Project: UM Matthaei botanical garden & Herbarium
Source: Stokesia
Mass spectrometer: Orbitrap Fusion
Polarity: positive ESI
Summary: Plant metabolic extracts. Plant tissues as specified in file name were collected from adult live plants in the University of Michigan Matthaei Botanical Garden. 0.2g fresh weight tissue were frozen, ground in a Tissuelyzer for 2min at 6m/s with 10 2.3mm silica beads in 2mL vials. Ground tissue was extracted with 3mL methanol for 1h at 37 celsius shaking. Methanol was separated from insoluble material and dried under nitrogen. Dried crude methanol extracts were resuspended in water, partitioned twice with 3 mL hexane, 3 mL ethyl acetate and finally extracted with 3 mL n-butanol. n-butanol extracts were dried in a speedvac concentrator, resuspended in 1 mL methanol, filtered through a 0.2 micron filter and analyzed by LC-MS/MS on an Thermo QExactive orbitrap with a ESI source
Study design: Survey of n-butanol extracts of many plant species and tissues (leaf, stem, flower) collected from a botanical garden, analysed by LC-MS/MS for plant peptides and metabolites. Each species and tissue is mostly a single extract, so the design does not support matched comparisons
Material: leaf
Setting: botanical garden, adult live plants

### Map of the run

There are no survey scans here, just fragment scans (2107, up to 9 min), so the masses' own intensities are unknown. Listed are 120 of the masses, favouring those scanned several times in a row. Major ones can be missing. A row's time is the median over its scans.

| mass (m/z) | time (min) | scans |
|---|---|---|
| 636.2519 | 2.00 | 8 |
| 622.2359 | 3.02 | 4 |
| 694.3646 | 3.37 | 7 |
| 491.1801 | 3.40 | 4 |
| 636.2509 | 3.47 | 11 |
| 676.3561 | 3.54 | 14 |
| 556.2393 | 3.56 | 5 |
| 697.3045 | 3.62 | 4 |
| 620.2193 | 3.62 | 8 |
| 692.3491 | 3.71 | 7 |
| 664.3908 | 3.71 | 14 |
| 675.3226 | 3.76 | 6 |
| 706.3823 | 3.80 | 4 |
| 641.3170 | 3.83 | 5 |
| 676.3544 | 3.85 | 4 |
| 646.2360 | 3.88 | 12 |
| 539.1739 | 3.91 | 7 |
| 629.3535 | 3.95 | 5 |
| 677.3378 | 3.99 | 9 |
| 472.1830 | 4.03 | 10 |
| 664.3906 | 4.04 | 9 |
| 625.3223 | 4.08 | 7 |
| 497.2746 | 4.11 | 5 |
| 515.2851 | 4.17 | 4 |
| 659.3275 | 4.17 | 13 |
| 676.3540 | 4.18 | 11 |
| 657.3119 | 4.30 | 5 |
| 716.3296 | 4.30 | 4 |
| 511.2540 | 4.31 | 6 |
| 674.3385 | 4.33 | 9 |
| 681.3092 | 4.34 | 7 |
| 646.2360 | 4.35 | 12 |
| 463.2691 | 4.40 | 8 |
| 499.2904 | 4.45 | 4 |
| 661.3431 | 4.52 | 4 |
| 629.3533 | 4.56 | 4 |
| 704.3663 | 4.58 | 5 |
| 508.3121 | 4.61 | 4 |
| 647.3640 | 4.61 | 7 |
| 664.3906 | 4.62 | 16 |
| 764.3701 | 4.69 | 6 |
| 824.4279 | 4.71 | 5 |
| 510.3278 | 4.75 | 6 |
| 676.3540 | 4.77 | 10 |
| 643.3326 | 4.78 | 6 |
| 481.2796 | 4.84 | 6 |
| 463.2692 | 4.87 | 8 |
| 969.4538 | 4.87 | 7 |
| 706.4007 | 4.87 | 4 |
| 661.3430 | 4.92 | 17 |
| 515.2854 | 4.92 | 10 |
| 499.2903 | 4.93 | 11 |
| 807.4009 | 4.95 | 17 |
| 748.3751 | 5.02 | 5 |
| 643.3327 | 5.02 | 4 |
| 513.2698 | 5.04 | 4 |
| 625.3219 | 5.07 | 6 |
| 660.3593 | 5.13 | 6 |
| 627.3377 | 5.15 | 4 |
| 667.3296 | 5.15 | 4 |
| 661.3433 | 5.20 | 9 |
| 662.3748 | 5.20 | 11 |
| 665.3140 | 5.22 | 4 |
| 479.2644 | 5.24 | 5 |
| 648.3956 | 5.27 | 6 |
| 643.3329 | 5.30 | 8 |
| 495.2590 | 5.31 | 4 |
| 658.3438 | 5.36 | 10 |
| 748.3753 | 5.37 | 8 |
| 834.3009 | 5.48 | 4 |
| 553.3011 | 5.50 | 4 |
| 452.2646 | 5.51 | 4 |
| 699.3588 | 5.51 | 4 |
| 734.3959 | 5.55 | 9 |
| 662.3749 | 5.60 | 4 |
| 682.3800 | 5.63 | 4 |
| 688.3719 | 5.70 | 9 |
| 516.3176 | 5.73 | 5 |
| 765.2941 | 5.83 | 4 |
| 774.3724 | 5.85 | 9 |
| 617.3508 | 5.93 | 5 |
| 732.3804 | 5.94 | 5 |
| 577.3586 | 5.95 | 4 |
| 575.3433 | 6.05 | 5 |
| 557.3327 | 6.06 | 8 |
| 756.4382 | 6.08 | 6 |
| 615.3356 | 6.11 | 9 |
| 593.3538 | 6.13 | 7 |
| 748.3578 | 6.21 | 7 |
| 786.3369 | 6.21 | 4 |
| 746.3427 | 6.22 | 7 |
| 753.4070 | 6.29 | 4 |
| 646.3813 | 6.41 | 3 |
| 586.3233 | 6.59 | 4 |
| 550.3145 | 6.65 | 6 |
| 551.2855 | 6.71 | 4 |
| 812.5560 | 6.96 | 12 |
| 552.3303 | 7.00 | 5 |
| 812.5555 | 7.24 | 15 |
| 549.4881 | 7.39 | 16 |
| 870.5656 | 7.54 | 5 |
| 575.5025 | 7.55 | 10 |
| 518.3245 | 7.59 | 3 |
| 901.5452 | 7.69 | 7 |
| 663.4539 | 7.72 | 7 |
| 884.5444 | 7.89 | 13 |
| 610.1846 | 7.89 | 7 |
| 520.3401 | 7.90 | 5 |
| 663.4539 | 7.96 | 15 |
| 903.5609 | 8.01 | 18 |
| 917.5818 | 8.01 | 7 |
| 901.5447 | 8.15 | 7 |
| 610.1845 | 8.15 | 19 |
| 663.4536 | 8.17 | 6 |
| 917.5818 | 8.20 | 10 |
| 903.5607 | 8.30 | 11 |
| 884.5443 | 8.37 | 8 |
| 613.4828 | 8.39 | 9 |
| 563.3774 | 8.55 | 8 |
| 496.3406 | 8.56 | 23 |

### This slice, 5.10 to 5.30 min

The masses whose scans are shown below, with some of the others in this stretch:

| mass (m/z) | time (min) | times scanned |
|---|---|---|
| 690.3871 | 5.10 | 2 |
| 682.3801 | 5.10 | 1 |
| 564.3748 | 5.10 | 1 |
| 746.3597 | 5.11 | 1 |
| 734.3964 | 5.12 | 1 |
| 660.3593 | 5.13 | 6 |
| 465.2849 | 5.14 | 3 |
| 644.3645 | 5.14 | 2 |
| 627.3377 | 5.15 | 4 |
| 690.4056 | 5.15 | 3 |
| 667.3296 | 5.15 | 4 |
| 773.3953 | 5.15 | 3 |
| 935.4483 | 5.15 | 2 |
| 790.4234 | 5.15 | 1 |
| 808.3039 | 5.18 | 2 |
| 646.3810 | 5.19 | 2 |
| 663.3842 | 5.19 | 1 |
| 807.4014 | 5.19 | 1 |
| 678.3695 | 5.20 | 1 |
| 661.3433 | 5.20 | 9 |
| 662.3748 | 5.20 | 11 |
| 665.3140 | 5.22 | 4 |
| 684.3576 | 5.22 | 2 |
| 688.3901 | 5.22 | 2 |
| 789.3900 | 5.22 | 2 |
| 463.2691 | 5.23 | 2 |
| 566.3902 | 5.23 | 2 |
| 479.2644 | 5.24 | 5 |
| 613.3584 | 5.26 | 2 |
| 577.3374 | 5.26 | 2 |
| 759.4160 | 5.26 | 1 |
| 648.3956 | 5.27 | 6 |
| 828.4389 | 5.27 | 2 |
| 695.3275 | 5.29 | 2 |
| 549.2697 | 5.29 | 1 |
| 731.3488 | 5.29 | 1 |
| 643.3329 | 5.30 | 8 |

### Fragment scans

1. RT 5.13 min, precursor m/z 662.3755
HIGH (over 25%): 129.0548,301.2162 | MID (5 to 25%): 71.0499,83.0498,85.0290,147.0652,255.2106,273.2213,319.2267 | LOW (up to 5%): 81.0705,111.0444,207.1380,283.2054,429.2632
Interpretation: Likely formula C32H52O13 ([M+NH4]+, ion C32H56NO13+). Confidence 0.98.
Peaks:
  71.0499: C4H7O+
  81.0705: C6H9+
  83.0498: C5H7O+
  85.0290: C4H5O2+
  111.0444: C6H7O2+
  129.0548: C6H9O3+
  147.0652: C6H11O4+
  255.2106: C19H27+
  273.2213: C19H29O+
  301.2162: C20H29O2+
  319.2267: C20H31O3+

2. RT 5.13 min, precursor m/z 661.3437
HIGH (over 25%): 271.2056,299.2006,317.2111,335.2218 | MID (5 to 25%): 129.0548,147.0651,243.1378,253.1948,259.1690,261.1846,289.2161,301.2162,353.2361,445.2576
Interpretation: Likely formula C32H52O14 ([M+H]+, ion C32H53O14+). Confidence 0.96. Class: Prenol lipids.
Peaks:
  129.0548: C6H9O3+
  147.0651: C6H11O4+
  243.1378: C16H19O2+
  253.1948: C19H25+
  259.1690: C17H23O2+
  261.1846: C17H25O2+
  271.2056: C19H27O+
  289.2161: C19H29O2+
  299.2006: C20H27O2+
  301.2162: C20H29O2+
  317.2111: C20H29O3+
  335.2218: C20H31O4+

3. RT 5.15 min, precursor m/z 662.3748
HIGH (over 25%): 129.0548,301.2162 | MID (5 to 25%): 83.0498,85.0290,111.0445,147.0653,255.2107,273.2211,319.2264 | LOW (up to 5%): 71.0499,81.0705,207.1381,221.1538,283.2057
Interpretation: Likely formula C32H52O13 ([M+NH4]+, ion C32H56NO13+). Confidence 0.98. Class: Prenol lipids.
Peaks:
  71.0499: C4H7O+
  83.0498: C5H7O+
  85.0290: C4H5O2+
  111.0445: C6H7O2+
  129.0548: C6H9O3+
  147.0653: C6H11O4+
  207.1381: C13H19O2+
  255.2107: C19H27+
  273.2211: C19H29O+
  301.2162: C20H29O2+
  319.2264: C20H31O3+

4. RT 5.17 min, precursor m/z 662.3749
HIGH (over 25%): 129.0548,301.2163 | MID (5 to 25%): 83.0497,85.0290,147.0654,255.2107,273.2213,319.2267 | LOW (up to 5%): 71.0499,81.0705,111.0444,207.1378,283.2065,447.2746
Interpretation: Likely formula C32H52O13 ([M+NH4]+, ion C32H56NO13+). Confidence 0.98.
Peaks:
  71.0499: C4H7O+
  81.0705: C6H9+
  83.0497: C5H7O+
  85.0290: C4H5O2+
  111.0444: C6H7O2+
  129.0548: C6H9O3+
  147.0654: C6H11O4+
  255.2107: C19H27+
  273.2213: C19H29O+
  301.2163: C20H29O2+
  319.2267: C20H31O3+

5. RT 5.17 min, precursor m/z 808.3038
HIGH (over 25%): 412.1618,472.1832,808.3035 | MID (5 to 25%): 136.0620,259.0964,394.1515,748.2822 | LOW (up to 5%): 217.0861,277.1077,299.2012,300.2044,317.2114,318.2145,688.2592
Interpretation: Losses from the precursor: C2H4O2 to 748.2822. No confident formula. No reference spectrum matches.

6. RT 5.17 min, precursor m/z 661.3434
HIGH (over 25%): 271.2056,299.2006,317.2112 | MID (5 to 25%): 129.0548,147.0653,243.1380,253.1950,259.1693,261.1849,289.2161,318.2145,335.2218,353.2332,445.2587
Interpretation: Likely formula C32H52O14 ([M+H]+, ion C32H53O14+). Confidence 0.96.
Peaks:
  129.0548: C6H9O3+
  147.0653: C6H11O4+
  243.1380: C16H19O2+
  253.1950: C19H25+
  259.1693: C17H23O2+
  261.1849: C17H25O2+
  271.2056: C19H27O+
  289.2161: C19H29O2+
  299.2006: C20H27O2+
  317.2112: C20H29O3+
  335.2218: C20H31O4+
  353.2332: C20H33O5+

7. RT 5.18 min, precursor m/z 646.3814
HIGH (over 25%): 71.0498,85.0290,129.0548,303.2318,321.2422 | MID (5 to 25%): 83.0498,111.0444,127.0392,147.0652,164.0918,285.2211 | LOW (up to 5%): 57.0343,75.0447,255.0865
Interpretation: Likely formula C32H52O12 ([M+NH4]+, ion C32H56NO12+). Confidence 0.98.
Peaks:
  71.0498: C4H7O+
  75.0447: C3H7O2+
  83.0498: C5H7O+
  85.0290: C4H5O2+
  111.0444: C6H7O2+
  127.0392: C6H7O3+
  129.0548: C6H9O3+
  147.0652: C6H11O4+
  164.0918: C6H14NO4+
  285.2211: C20H29O+
  303.2318: C20H31O2+
  321.2422: C20H33O3+

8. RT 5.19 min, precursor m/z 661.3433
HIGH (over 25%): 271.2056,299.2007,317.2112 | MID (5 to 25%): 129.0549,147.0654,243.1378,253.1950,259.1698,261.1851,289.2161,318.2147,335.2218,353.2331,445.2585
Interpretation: Likely formula C32H52O14 ([M+H]+, ion C32H53O14+). Confidence 0.96.
Peaks:
  129.0549: C6H9O3+
  147.0654: C6H11O4+
  243.1378: C16H19O2+
  253.1950: C19H25+
  259.1698: C17H23O2+
  261.1851: C17H25O2+
  271.2056: C19H27O+
  289.2161: C19H29O2+
  299.2007: C20H27O2+
  317.2112: C20H29O3+
  335.2218: C20H31O4+
  353.2331: C20H33O5+

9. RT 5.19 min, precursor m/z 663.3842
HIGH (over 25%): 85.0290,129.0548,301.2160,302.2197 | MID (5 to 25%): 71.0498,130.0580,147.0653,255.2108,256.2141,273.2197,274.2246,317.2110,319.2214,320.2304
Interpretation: Fragments with one fitting formula: 129.0548 C6H9O3+, 85.0290 C4H5O2+, 71.0498 C4H7O+. Candidate ion formulas, none certain: C35H55N2O10+ 0.10. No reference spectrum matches.

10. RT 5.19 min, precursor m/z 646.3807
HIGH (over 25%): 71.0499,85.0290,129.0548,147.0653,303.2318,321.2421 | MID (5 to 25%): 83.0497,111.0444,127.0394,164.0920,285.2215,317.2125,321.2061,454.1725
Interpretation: Likely formula C32H52O12 ([M+NH4]+, ion C32H56NO12+). Confidence 0.96.
Peaks:
  71.0499: C4H7O+
  83.0497: C5H7O+
  85.0290: C4H5O2+
  111.0444: C6H7O2+
  127.0394: C6H7O3+
  129.0548: C6H9O3+
  147.0653: C6H11O4+
  164.0920: C6H14NO4+
  285.2215: C20H29O+
  303.2318: C20H31O2+
  317.2125: C20H29O3+
  321.2061: C19H29O4+
  321.2421: C20H33O3+

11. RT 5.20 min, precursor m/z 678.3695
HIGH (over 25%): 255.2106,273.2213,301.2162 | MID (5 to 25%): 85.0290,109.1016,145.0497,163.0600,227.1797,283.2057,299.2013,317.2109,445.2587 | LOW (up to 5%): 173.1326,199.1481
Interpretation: Likely formula C32H52O14 ([M+NH4]+, ion C32H56NO14+). Confidence 0.81.
Peaks:
  85.0290: C4H5O2+
  109.1016: C8H13+
  145.0497: C6H9O4+
  163.0600: C6H11O5+
  173.1326: C13H17+
  199.1481: C15H19+
  227.1797: C17H23+
  255.2106: C19H27+
  273.2213: C19H29O+
  283.2057: C20H27O+
  299.2013: C20H27O2+
  301.2162: C20H29O2+
  317.2109: C20H29O3+

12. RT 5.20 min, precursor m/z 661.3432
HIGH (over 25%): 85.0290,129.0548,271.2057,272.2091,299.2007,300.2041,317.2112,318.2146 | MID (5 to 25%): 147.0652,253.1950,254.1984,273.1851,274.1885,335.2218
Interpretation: Likely formula C32H52O14 ([M+H]+, ion C32H53O14+). Confidence 0.92. Class: Prenol lipids.
Peaks:
  85.0290: C4H5O2+
  129.0548: C6H9O3+
  147.0652: C6H11O4+
  253.1950: C19H25+
  271.2057: C19H27O+
  273.1851: C18H25O2+
  299.2007: C20H27O2+
  317.2112: C20H29O3+
  335.2218: C20H31O4+

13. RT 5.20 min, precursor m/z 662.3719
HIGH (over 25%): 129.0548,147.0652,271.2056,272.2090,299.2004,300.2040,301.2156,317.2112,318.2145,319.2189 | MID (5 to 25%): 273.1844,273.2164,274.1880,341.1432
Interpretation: Fragments with one fitting formula: 129.0548 C6H9O3+. No confident formula. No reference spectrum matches.

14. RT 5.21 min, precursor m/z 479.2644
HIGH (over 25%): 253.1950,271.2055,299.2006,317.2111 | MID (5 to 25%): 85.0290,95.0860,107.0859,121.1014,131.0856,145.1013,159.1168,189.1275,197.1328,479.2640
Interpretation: Ion formula C26H39O8+; adduct and structure open. Confidence 0.99.
Peaks:
  85.0290: C4H5O2+
  95.0860: C7H11+
  107.0859: C8H11+
  121.1014: C9H13+
  131.0856: C10H11+
  145.1013: C11H13+
  159.1168: C12H15+
  189.1275: C13H17O+
  197.1328: C15H17+
  253.1950: C19H25+
  271.2055: C19H27O+
  299.2006: C20H27O2+ (loss of C6H12O6)
  317.2111: C20H29O3+ (loss of C6H10O5)
  479.2640: precursor

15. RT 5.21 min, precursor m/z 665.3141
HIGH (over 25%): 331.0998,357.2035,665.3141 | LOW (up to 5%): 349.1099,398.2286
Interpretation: Ion formula C32H50NaO13+; adduct and structure open. Confidence 0.97.
Peaks:
  331.0998: C12H20NaO9+
  357.2035: C20H30NaO4+
  665.3141: precursor

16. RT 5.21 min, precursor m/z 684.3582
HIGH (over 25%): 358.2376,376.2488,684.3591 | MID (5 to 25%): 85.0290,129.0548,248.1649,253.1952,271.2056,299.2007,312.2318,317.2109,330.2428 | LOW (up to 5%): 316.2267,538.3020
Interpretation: Ion formula C32H55NNaO13+; adduct and structure open. Another ion of the same compound would help confirm this. Confidence 0.92.
Peaks:
  85.0290: C4H5O2+
  129.0548: C6H9O3+
  248.1649: C15H22NO2+
  253.1952: C19H25+
  271.2056: C19H27O+
  299.2007: C20H27O2+
  312.2318: C21H30NO+
  316.2267: C20H30NO2+
  317.2109: C20H29O3+
  330.2428: C21H32NO2+
  358.2376: C22H32NO3+
  376.2488: C22H34NO4+
  684.3591: precursor

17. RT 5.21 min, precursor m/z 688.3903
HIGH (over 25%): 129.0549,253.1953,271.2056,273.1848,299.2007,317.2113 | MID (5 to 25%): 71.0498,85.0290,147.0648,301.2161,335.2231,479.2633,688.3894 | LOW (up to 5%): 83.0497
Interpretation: Likely formula C34H54O13 ([M+NH4]+, ion C34H58NO13+). Confidence 0.96.
Peaks:
  71.0498: C4H7O+
  83.0497: C5H7O+
  85.0290: C4H5O2+
  129.0549: C6H9O3+
  147.0648: C6H11O4+
  253.1953: C19H25+
  271.2056: C19H27O+
  273.1848: C18H25O2+
  299.2007: C20H27O2+
  301.2161: C20H29O2+
  317.2113: C20H29O3+
  335.2231: C20H31O4+
  479.2633: C26H39O8+
  688.3894: precursor

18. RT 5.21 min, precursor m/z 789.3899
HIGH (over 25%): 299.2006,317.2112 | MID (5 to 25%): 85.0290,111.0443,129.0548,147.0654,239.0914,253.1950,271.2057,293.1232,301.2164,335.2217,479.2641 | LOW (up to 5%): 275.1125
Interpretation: Likely formula C38H60O17 ([M+H]+, ion C38H61O17+). Confidence 0.95.
Peaks:
  85.0290: C4H5O2+
  111.0443: C6H7O2+
  129.0548: C6H9O3+
  147.0654: C6H11O4+
  239.0914: C12H15O5+
  253.1950: C19H25+
  271.2057: C19H27O+
  275.1125: C12H19O7+
  293.1232: C12H21O8+
  299.2006: C20H27O2+
  301.2164: C20H29O2+
  317.2112: C20H29O3+
  335.2217: C20H31O4+
  479.2641: C26H39O8+

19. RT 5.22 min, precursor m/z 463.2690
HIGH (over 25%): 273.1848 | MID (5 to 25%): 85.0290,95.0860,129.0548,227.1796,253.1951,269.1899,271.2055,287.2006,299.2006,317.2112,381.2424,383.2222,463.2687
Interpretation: Ion formula C26H39O7+; adduct and structure open. Confidence 1.00. Class: Prenol lipids.
Peaks:
  85.0290: C4H5O2+
  95.0860: C7H11+
  129.0548: C6H9O3+
  227.1796: C17H23+
  253.1951: C19H25+
  269.1899: C19H25O+ (loss of C7H14O6)
  271.2055: C19H27O+ (loss of C7H12O6)
  273.1848: C18H25O2+ (loss of C8H14O5)
  287.2006: C19H27O2+ (loss of C7H12O5)
  299.2006: C20H27O2+ (loss of C6H12O5)
  317.2112: C20H29O3+ (loss of C6H10O4)
  381.2424: C25H33O3+
  383.2222: C24H31O4+
  463.2687: precursor

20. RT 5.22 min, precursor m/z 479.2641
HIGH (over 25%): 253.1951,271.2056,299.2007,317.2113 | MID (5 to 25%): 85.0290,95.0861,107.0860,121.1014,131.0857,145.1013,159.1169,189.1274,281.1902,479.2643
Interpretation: Ion formula C26H39O8+; adduct and structure open. Confidence 0.99.
Peaks:
  85.0290: C4H5O2+
  95.0861: C7H11+
  107.0860: C8H11+
  121.1014: C9H13+
  131.0857: C10H11+
  145.1013: C11H13+
  159.1169: C12H15+
  189.1274: C13H17O+
  253.1951: C19H25+
  271.2056: C19H27O+
  281.1902: C20H25O+ (loss of C6H14O7)
  299.2007: C20H27O2+ (loss of C6H12O6)
  317.2113: C20H29O3+ (loss of C6H10O5)
  479.2643: precursor

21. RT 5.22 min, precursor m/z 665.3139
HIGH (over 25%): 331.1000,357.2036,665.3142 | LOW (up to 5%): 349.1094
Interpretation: Ion formula C32H50NaO13+; adduct and structure open. Confidence 0.97.
Peaks:
  331.1000: C12H20NaO9+
  357.2036: C20H30NaO4+
  665.3142: precursor

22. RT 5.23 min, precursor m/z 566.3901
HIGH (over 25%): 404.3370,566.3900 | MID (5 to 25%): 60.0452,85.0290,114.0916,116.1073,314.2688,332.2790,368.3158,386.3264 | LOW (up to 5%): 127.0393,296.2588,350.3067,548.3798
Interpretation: Likely formula C28H55NO10 ([M+H]+, ion C28H56NO10+). Confidence 0.97.
Peaks:
  60.0452: C2H6NO+
  85.0290: C4H5O2+
  114.0916: C6H12NO+
  116.1073: C6H14NO+
  296.2588: C18H34NO2+
  314.2688: C18H36NO3+
  332.2790: C18H38NO4+
  368.3158: C22H42NO3+ (loss of C6H14O7)
  386.3264: C22H44NO4+ (loss of C6H12O6)
  404.3370: C22H46NO5+ (loss of C6H10O5)
  548.3798: C28H54NO9+ (loss of H2O)
  566.3900: precursor

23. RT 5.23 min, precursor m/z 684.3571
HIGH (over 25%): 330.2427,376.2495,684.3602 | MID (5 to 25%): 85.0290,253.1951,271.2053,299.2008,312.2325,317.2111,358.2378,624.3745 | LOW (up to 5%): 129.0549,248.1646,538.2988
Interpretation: Ion formula C32H55NNaO13+; adduct and structure open. Another ion of the same compound would help confirm this. Confidence 0.96.
Peaks:
  85.0290: C4H5O2+
  129.0549: C6H9O3+
  248.1646: C15H22NO2+
  253.1951: C19H25+
  271.2053: C19H27O+
  299.2008: C20H27O2+
  312.2325: C21H30NO+
  317.2111: C20H29O3+
  330.2427: C21H32NO2+
  358.2378: C22H32NO3+
  376.2495: C22H34NO4+
  538.2988: C26H45NNaO9+ (loss of C6H10O4)
  684.3602: precursor

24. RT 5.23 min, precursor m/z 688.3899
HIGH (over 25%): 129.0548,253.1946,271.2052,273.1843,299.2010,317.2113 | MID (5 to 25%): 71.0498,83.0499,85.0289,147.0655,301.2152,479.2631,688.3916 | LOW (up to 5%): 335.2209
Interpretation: Likely formula C34H54O13 ([M+NH4]+, ion C34H58NO13+). Confidence 0.97.
Peaks:
  71.0498: C4H7O+
  83.0499: C5H7O+
  85.0289: C4H5O2+
  129.0548: C6H9O3+
  147.0655: C6H11O4+
  253.1946: C19H25+
  271.2052: C19H27O+
  273.1843: C18H25O2+
  299.2010: C20H27O2+
  301.2152: C20H29O2+
  317.2113: C20H29O3+
  335.2209: C20H31O4+
  479.2631: C26H39O8+
  688.3916: precursor

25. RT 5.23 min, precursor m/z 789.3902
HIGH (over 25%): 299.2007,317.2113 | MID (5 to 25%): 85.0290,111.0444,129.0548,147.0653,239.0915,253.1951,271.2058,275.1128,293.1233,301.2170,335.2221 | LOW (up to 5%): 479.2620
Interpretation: Likely formula C38H60O17 ([M+H]+, ion C38H61O17+). Confidence 0.95.
Peaks:
  85.0290: C4H5O2+
  111.0444: C6H7O2+
  129.0548: C6H9O3+
  147.0653: C6H11O4+
  239.0915: C12H15O5+
  253.1951: C19H25+
  271.2058: C19H27O+
  275.1128: C12H19O7+
  293.1233: C12H21O8+
  299.2007: C20H27O2+
  301.2170: C20H29O2+
  317.2113: C20H29O3+
  335.2221: C20H31O4+
  479.2620: C26H39O8+

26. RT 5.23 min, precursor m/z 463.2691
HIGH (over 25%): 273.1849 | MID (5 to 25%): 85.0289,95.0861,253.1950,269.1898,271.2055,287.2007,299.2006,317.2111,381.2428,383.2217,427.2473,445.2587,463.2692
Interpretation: Ion formula C26H39O7+; adduct and structure open. Confidence 1.00.
Peaks:
  85.0289: C4H5O2+
  95.0861: C7H11+
  253.1950: C19H25+
  269.1898: C19H25O+ (loss of C7H14O6)
  271.2055: C19H27O+ (loss of C7H12O6)
  273.1849: C18H25O2+ (loss of C8H14O5)
  287.2007: C19H27O2+ (loss of C7H12O5)
  299.2006: C20H27O2+ (loss of C6H12O5)
  317.2111: C20H29O3+ (loss of C6H10O4)
  381.2428: C25H33O3+
  383.2217: C24H31O4+
  427.2473: C26H35O5+ (loss of 2 H2O)
  445.2587: C26H37O6+ (loss of H2O)
  463.2692: precursor

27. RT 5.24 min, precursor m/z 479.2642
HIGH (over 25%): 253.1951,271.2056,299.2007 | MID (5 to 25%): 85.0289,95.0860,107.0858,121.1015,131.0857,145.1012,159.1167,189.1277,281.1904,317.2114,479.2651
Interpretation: Ion formula C26H39O8+; adduct and structure open. Confidence 0.99.
Peaks:
  85.0289: C4H5O2+
  95.0860: C7H11+
  107.0858: C8H11+
  121.1015: C9H13+
  131.0857: C10H11+
  145.1012: C11H13+
  159.1167: C12H15+
  189.1277: C13H17O+
  253.1951: C19H25+
  271.2056: C19H27O+
  281.1904: C20H25O+ (loss of C6H14O7)
  299.2007: C20H27O2+ (loss of C6H12O6)
  317.2114: C20H29O3+ (loss of C6H10O5)
  479.2651: precursor

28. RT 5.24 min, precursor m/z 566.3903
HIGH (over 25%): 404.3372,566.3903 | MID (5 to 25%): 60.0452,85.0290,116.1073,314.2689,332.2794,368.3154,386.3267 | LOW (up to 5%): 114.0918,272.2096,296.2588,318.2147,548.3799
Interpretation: Likely formula C28H55NO10 ([M+H]+, ion C28H56NO10+). Confidence 0.97.
Peaks:
  60.0452: C2H6NO+
  85.0290: C4H5O2+
  114.0918: C6H12NO+
  116.1073: C6H14NO+
  296.2588: C18H34NO2+
  314.2689: C18H36NO3+
  332.2794: C18H38NO4+
  368.3154: C22H42NO3+ (loss of C6H14O7)
  386.3267: C22H44NO4+ (loss of C6H12O6)
  404.3372: C22H46NO5+ (loss of C6H10O5)
  548.3799: C28H54NO9+ (loss of H2O)
  566.3903: precursor

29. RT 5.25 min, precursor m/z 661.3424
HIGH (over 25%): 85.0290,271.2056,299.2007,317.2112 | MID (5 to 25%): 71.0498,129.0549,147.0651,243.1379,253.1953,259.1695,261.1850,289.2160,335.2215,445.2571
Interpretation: Likely formula C32H52O14 ([M+H]+, ion C32H53O14+). Confidence 0.97. Class: Prenol lipids.
Peaks:
  71.0498: C4H7O+
  85.0290: C4H5O2+
  129.0549: C6H9O3+
  147.0651: C6H11O4+
  243.1379: C16H19O2+
  253.1953: C19H25+
  259.1695: C17H23O2+
  261.1850: C17H25O2+
  271.2056: C19H27O+
  289.2160: C19H29O2+
  299.2007: C20H27O2+
  317.2112: C20H29O3+
  335.2215: C20H31O4+

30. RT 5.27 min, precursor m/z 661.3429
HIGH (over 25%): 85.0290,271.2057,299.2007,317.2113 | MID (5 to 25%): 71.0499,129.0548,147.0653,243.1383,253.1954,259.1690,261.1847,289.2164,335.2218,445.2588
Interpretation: Likely formula C32H52O14 ([M+H]+, ion C32H53O14+). Confidence 0.97.
Peaks:
  71.0499: C4H7O+
  85.0290: C4H5O2+
  129.0548: C6H9O3+
  147.0653: C6H11O4+
  243.1383: C16H19O2+
  253.1954: C19H25+
  259.1690: C17H23O2+
  261.1847: C17H25O2+
  271.2057: C19H27O+
  289.2164: C19H29O2+
  299.2007: C20H27O2+
  317.2113: C20H29O3+
  335.2218: C20H31O4+

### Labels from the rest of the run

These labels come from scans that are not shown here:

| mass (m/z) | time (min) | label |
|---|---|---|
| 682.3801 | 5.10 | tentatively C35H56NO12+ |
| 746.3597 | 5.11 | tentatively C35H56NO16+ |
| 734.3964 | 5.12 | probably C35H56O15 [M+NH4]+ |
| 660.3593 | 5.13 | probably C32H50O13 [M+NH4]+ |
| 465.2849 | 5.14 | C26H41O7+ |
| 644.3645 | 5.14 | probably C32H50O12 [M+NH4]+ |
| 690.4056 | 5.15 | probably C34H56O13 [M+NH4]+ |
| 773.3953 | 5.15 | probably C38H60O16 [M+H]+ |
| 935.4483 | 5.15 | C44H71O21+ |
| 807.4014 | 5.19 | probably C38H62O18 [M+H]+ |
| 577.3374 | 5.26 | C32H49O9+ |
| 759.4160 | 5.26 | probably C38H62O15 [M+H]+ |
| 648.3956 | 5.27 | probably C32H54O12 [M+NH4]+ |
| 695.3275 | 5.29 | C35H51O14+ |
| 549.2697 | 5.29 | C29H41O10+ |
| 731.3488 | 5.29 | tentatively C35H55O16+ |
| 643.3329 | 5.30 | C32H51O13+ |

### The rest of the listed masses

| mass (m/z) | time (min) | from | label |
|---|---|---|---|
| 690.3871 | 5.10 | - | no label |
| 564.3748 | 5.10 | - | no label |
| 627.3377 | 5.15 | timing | probably [M+H-H2O]+ of the molecule that gives 662.3748 (C32H52O13) |
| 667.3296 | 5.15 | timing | probably [M+Na]+ of the molecule that gives 662.3748 (C32H52O13) |
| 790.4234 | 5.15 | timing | probably [M+NH4]+ of the molecule that gives 773.3953 (C38H60O16) |
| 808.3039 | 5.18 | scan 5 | no label |
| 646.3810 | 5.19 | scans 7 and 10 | probably C32H52O12 [M+NH4]+ |
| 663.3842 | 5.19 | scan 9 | no label |
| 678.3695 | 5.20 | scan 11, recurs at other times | probably C32H52O14 [M+NH4]+ (perhaps background, or a peak's tail) |
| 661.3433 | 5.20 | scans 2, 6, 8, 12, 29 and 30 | probably C32H52O14 [M+H]+ |
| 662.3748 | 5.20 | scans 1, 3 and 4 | probably C32H52O13 [M+NH4]+ |
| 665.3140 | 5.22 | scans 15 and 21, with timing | probably [M+Na]+ of the molecule that gives 660.3593 (C32H50O13) |
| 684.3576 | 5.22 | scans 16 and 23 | probably C32H55NNaO13+ |
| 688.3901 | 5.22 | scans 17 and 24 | probably C34H54O13 [M+NH4]+ |
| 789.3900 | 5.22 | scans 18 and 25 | probably C38H60O17 [M+H]+ |
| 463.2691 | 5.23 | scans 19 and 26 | C26H39O7+ |
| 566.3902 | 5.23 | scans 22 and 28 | probably C28H55NO10 [M+H]+ |
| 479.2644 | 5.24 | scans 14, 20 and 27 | C26H39O8+ |
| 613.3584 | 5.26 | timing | probably [M+H-H2O]+ of the molecule that gives 648.3956 (C32H54O12) |
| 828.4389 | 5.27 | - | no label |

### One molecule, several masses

- At 5.13 min, 2 masses probably come from one molecule, C32H50O13: 660.3593 [M+NH4]+ and 665.3140 [M+Na]+.
- At 5.15 min, 2 masses probably come from one molecule, C38H60O16: 773.3953 [M+H]+ and 790.4234 [M+NH4]+.
- At 5.20 min, 3 masses probably come from one molecule, C32H52O13: 662.3748 [M+NH4]+, 667.3296 [M+Na]+ and 627.3377 [M+H-H2O]+.
- At 5.27 min, 2 masses probably come from one molecule, C32H54O12: 648.3956 [M+NH4]+ and 613.3584 [M+H-H2O]+.